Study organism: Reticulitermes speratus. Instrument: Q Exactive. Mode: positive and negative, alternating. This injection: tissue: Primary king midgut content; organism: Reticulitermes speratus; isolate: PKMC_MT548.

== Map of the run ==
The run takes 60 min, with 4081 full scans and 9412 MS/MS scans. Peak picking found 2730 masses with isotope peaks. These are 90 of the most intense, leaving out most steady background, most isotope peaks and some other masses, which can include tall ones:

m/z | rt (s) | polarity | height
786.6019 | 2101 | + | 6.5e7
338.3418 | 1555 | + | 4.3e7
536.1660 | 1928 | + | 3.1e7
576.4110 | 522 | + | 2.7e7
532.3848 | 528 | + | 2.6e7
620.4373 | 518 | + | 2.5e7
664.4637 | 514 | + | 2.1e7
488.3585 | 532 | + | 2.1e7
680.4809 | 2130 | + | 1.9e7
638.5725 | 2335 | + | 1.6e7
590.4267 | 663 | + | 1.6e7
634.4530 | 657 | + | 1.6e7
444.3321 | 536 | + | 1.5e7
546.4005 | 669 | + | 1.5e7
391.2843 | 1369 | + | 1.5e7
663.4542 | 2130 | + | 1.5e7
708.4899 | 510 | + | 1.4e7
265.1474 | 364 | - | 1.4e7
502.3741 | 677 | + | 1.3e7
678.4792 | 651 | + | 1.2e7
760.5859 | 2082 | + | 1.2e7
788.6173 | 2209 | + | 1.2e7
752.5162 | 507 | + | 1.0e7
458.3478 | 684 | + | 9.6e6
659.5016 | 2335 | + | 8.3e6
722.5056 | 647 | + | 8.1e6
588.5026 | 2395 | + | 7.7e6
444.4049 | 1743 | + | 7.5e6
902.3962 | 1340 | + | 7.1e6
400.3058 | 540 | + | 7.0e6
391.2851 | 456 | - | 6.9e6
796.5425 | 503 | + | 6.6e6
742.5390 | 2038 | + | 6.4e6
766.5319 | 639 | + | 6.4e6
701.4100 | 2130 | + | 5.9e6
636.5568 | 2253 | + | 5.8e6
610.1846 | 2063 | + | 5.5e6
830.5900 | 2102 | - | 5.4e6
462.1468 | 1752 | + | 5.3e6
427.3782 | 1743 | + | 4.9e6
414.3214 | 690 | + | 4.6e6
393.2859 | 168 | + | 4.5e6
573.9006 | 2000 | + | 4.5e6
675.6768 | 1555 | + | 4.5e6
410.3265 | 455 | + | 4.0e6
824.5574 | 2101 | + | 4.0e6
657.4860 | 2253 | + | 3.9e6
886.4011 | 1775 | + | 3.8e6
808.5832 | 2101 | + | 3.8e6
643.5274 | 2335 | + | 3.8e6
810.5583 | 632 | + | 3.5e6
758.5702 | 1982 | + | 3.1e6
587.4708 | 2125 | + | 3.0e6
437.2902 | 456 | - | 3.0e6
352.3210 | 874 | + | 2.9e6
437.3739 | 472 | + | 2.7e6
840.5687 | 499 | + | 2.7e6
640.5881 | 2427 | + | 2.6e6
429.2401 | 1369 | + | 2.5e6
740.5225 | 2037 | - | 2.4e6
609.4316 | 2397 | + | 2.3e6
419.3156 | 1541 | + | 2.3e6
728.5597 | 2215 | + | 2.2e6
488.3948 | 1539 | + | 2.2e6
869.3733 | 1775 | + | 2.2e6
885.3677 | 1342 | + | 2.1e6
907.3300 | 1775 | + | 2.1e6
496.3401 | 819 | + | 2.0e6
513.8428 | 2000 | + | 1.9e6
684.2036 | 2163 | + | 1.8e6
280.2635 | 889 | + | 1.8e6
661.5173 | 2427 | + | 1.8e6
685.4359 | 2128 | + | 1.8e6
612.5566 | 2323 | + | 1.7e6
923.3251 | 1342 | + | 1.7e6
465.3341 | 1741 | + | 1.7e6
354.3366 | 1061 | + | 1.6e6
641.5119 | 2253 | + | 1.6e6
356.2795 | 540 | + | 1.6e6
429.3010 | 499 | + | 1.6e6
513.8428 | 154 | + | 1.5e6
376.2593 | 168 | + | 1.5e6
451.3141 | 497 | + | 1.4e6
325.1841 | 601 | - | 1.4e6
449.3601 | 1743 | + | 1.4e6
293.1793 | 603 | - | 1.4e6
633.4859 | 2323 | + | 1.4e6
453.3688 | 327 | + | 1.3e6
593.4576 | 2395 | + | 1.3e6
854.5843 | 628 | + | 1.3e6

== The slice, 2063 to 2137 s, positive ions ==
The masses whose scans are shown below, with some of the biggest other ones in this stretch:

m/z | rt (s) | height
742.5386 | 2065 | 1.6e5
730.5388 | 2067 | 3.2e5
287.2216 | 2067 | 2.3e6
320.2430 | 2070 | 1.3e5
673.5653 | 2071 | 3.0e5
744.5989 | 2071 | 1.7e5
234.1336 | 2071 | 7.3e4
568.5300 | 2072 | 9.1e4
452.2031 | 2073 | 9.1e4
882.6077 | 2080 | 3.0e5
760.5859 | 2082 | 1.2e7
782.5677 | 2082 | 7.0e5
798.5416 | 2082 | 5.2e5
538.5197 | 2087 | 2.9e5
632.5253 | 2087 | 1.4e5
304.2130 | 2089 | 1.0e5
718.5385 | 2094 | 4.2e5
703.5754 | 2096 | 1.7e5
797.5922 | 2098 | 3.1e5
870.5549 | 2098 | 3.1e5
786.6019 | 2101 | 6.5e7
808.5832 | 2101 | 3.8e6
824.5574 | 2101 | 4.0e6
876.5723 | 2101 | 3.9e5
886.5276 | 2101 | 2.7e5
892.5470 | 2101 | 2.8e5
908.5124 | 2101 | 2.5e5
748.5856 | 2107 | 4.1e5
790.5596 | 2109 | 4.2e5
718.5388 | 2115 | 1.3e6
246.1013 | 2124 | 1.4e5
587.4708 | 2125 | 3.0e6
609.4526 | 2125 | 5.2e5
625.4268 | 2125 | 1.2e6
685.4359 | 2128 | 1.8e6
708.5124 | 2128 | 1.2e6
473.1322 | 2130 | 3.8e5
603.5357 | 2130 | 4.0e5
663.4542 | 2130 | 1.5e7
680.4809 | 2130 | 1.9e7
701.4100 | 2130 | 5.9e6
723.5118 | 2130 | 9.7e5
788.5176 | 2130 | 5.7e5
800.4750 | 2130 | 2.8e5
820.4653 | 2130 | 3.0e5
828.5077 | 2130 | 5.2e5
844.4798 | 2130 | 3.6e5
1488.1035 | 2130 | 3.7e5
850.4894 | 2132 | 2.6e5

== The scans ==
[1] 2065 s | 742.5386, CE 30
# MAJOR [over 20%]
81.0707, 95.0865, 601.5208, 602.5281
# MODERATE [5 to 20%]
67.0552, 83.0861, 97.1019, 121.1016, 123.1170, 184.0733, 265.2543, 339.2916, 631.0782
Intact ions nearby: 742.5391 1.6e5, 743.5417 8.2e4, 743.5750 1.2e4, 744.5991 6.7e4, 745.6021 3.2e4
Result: Composition C41H77NO8P+; not identified further.
Peak formulas, by exact mass: 67.0552 C5H7+ | 81.0707 C6H9+ | 83.0861 C6H11+ | 95.0865 C7H11+ | 97.1019 C7H13+ | 121.1016 C9H13+ | 123.1170 C9H15+ | 184.0733 C5H15NO4P+ | 265.2543 C18H33O+ | 601.5208 C39H69O4+ | 602.5281 C35H73NO4P+

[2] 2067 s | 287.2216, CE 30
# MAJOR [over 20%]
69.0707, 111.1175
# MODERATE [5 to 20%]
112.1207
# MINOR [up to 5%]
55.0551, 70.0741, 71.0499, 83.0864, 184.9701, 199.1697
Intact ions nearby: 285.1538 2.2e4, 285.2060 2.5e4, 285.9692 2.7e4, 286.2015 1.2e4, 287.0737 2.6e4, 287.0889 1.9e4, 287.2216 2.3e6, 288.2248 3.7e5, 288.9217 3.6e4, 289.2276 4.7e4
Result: Putatively 2,2,4-Trimethyl-1,3-pentadienol diisobutyrate (C16H30O4, [M+H]+): CC(C)C(=O)OCC(C)(C)C(OC(=O)C(C)C)C(C)C.
Peak formulas, by exact mass: 55.0551 C4H7+ | 69.0707 C5H9+ | 71.0499 C4H7O+ (*C(=O)C(C)C) | 111.1175 C8H15+

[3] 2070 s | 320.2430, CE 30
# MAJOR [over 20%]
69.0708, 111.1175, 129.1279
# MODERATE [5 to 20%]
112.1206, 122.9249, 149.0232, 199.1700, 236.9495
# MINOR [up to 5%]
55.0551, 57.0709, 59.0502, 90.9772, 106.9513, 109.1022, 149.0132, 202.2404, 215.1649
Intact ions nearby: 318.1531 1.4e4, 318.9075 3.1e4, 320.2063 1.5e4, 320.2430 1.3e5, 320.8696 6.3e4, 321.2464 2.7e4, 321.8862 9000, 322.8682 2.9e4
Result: C16H34NO5+; most likely C16H30O5 as [M+NH4]+. No structure assigned.
Peak formulas, by exact mass: 69.0708 C5H9+ | 109.1022 C8H13+ | 111.1175 C8H15+ | 129.1279 C8H17O+ | 199.1700 C12H23O2+

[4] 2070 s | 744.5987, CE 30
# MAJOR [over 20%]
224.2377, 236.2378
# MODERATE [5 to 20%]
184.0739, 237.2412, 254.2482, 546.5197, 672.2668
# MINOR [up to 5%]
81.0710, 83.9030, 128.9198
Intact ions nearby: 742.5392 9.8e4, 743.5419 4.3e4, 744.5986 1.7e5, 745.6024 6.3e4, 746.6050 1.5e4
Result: Tentatively the lipid HexCer 36:1;O3 (C42H81NO9, [M+H]+).
Peak formulas, by exact mass: 224.2377 C15H30N+ | 236.2378 C16H30N+ | 254.2482 C16H32NO+

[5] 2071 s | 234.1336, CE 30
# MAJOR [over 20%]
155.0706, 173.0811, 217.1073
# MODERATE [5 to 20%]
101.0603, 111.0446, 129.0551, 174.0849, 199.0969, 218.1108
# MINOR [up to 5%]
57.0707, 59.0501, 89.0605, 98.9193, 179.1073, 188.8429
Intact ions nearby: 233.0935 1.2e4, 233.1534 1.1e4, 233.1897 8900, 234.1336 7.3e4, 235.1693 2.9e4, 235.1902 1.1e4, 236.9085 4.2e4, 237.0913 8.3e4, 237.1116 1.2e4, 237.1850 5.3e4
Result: Composition C10H20NO5+; not identified further.
Peak formulas, by exact mass: 57.0707 C4H9+ | 89.0605 C4H9O2+ | 101.0603 C5H9O2+ | 111.0446 C6H7O2+ | 129.0551 C6H9O3+ | 155.0706 C8H11O3+ | 173.0811 C8H13O4+ | 199.0969 C10H15O4+ | 217.1073 C10H17O5+

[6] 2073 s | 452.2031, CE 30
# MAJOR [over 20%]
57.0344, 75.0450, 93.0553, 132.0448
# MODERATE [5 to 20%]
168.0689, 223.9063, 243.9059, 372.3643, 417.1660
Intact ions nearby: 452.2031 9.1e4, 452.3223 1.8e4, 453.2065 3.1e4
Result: C21H30N3O8+; most likely C21H26N2O8 as [M+NH4]+. No structure assigned.
Candidates for C21H26N2O8 [M+NH4]+, with the chance of each: O=C(Nc1ccc(Cc2ccc(NC(=O)OCC(O)CO)cc2)cc1)OCC(O)CO (in silico): 0.21 | O=C(Nc1ccc(Cc2ccc(NC(=O)OC(CO)CO)cc2)cc1)OC(CO)CO: 0.06 | other: 0.73
Peak formulas, by exact mass: 57.0344 C3H5O+ | 75.0450 C3H7O2+ | 93.0553 C3H9O3+ | 132.0448 C8H6NO+ | 417.1660 C21H25N2O7+

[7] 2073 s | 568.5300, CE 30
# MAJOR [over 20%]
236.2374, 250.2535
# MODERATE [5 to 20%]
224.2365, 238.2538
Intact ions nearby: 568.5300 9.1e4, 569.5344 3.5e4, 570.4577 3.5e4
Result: Likely the lipid Cer 35:1;O3 (C35H69NO4, [M+H]+).
Peak formulas, by exact mass: 236.2374 C16H30N+ | 238.2538 C16H32N+ | 250.2535 C17H32N+

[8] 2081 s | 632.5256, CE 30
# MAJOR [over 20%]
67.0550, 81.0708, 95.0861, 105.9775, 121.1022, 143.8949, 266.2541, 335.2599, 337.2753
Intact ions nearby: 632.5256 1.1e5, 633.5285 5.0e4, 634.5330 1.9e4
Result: Best ion formula, uncertain: C39H70NO5+.
Peak formulas, by exact mass: 67.0550 C5H7+ | 81.0708 C6H9+ | 95.0861 C7H11+ | 121.1022 C9H13+ | 335.2599 C21H35O3+ | 337.2753 C21H37O3+

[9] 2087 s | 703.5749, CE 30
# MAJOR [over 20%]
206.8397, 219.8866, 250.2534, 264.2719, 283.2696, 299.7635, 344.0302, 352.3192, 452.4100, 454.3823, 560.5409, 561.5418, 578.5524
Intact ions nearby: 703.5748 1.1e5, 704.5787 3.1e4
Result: Best ion formula, uncertain: C39H80N2O6P+.
Peak formulas, by exact mass: 250.2534 C17H32N+ | 452.4100 C28H54NO3+ | 560.5409 C37H70NO2+ | 578.5524 C37H72NO3+

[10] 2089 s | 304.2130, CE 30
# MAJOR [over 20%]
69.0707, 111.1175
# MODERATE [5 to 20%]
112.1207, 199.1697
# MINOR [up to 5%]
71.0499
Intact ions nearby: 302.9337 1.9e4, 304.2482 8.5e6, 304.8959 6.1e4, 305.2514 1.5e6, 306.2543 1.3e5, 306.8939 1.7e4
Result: No annotation. The spectrum may be mixed.

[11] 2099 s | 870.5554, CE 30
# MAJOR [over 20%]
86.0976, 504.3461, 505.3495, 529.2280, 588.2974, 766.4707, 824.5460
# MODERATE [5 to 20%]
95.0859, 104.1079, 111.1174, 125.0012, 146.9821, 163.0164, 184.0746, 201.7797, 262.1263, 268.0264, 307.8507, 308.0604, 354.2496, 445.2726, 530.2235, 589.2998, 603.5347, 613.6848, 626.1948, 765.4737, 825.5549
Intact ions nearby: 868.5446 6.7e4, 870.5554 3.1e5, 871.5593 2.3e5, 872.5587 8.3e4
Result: Unknown.

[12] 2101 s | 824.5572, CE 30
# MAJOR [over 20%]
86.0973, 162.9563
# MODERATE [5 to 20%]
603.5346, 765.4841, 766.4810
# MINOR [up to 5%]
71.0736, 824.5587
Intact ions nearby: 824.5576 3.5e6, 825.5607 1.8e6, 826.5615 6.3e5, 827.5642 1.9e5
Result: Lipid PC 36:2 (C44H84NO8P, [M+K]+); chains and positions are not fixed. This ion alone may not settle the call.
Peak formulas, by exact mass: 86.0973 C5H12N+ | 162.9563 C2H5KO4P+ | 603.5346 C39H71O4+ | 765.4841 C41H75KO8P+ | 766.4810 C40H74KNO8P+ | 824.5587 precursor

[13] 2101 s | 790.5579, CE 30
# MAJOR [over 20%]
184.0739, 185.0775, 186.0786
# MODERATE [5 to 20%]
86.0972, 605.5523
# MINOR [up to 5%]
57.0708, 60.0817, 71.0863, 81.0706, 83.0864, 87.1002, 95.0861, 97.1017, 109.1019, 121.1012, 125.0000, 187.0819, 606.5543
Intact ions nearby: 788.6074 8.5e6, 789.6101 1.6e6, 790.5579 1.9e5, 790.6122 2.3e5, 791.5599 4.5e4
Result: C42H81NO10P+; most likely C42H80NO10P as [M+H]+. No structure assigned. The spectrum may be mixed.
Peak formulas, by exact mass: 86.0972 C5H12N+ | 95.0861 C7H11+ | 125.0000 C2H6O4P+ | 184.0739 C5H15NO4P+ | 605.5523 C39H73O4+

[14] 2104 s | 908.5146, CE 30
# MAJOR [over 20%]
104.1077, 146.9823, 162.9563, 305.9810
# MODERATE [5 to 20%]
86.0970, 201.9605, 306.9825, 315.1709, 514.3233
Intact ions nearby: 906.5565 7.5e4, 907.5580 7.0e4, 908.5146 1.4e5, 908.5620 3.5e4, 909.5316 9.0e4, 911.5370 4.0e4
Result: Unassigned.

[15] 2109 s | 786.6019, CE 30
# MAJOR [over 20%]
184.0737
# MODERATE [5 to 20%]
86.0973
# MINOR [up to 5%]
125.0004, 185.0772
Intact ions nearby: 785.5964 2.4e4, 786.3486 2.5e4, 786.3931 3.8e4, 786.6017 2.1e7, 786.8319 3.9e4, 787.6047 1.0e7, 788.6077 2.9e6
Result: Appears at about the same time as scan 12, and together they fit one molecule, C44H84NO8P, as [M+K]+ there and [M+H]+ here. phosphatidylcholine; PC 36:2; C44H84NO8P; [M+H]+. Only the total of carbons and double bonds is known.
Peak formulas, by exact mass: 86.0973 C5H12N+ | 184.0737 C5H15NO4P+

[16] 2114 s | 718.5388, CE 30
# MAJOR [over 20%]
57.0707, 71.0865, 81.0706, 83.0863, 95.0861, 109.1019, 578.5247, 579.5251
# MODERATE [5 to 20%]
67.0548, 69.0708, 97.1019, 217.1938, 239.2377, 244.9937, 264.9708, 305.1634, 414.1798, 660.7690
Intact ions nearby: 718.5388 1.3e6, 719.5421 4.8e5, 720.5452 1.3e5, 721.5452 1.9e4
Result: Composition C39H77NO8P+; not identified further. Class: Glycerophospholipids.
Peak formulas, by exact mass: 57.0707 C4H9+ | 67.0548 C5H7+ | 69.0708 C5H9+ | 71.0865 C5H11+ | 81.0706 C6H9+ | 83.0863 C6H11+ | 95.0861 C7H11+ | 97.1019 C7H13+ | 109.1019 C8H13+ | 239.2377 C16H31O+ | 305.1634 C17H23NO4+•

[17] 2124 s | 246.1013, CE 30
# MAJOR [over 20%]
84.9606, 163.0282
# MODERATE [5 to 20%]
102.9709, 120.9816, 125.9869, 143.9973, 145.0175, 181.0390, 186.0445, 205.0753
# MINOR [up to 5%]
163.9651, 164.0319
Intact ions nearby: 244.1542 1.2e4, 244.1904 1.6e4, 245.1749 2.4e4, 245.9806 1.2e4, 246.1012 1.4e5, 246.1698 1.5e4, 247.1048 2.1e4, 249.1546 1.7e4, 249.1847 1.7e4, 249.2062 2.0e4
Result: Reads as calcium adduct ion (CaC9H20NO4+).

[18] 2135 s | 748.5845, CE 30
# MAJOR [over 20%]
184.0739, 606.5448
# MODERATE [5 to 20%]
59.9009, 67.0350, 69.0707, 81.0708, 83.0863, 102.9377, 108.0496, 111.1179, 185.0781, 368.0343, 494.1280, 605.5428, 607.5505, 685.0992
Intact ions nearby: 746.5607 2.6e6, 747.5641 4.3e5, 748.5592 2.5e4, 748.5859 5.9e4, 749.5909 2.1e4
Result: PC 33:0, C41H82NO8P, [M+H]+; phosphatidylcholine by its class-specific fragments.
Peak formulas, by exact mass: 69.0707 C5H9+ | 81.0708 C6H9+ | 83.0863 C6H11+ | 111.1179 C8H15+ | 184.0739 C5H15NO4P+

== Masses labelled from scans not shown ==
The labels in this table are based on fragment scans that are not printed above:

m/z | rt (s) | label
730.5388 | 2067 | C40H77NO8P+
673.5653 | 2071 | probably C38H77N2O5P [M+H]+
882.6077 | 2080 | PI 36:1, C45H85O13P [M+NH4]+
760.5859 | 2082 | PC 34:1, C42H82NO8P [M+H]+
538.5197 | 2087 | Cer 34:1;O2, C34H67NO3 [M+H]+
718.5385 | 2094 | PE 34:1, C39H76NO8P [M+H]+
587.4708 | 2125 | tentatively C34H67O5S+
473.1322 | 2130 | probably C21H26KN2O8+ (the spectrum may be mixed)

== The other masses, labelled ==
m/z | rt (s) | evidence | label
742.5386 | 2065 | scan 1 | C41H77NO8P+
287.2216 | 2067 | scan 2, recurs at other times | putatively 2,2,4-Trimethyl-1,3-pentadienol diisobutyrate, C16H30O4 [M+H]+, usually a lab contaminant (perhaps background, or a peak's tail)
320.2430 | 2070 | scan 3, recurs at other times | probably C16H30O5 [M+NH4]+ (perhaps background, or a peak's tail)
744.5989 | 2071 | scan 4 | tentatively HexCer 36:1;O3, C42H81NO9 [M+H]+
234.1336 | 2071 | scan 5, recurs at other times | C10H20NO5+ (perhaps background, or a peak's tail)
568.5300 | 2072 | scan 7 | likely Cer 35:1;O3, C35H69NO4 [M+H]+
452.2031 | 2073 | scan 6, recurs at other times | probably C21H26N2O8 [M+NH4]+ (perhaps background, or a peak's tail)
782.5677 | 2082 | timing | probably [M+Na]+ of the molecule that gives 760.5859 (PC 34:1)
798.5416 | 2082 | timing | probably [M+K]+ of the molecule that gives 760.5859 (PC 34:1)
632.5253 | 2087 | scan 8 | tentatively C39H70NO5+
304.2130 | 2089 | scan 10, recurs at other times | unassigned (perhaps background, or a peak's tail)
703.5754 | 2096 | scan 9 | tentatively C39H80N2O6P+
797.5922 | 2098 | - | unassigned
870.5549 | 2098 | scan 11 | unassigned
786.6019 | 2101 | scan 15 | PC 36:2, C44H84NO8P [M+H]+
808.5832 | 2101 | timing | probably [M+Na]+ of the molecule that gives 786.6019 (PC 36:2)
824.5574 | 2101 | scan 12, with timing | probably [M+K]+ of the molecule that gives 786.6019 (PC 36:2)
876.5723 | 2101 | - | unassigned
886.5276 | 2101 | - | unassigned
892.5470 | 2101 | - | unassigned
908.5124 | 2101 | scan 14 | unassigned
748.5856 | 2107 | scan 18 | PC 33:0, C41H82NO8P [M+H]+
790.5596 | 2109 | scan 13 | probably C42H80NO10P [M+H]+ (the spectrum may be mixed)
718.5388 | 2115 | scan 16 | C39H77NO8P+
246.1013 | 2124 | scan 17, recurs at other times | probably a calcium adduct ion (perhaps background, or a peak's tail)
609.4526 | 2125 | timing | probably [M+Na]+ of the molecule that gives 587.4708 (tentatively C34H66O5S)
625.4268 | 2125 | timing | probably [M+K]+ of the molecule that gives 587.4708 (tentatively C34H66O5S)
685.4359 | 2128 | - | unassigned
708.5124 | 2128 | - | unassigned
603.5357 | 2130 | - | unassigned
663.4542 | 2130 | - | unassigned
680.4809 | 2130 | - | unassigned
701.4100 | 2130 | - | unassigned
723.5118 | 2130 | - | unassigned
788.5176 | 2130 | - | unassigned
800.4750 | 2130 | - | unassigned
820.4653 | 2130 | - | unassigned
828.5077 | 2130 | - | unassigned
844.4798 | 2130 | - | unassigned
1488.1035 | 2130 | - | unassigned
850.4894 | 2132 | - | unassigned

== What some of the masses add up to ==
- At 2082 s, 3 masses probably come from one molecule, PC 34:1 (C42H82NO8P): 760.5859 [M+H]+, 782.5677 [M+Na]+ and 798.5416 [M+K]+.
- At 2101 s, 3 masses probably come from one molecule, PC 36:2 (C44H84NO8P): 786.6019 [M+H]+, 808.5832 [M+Na]+ and 824.5574 [M+K]+.
- At 2125 s, 3 masses probably come from one molecule, C34H66O5S: 587.4708 [M+H]+, 609.4526 [M+Na]+ and 625.4268 [M+K]+.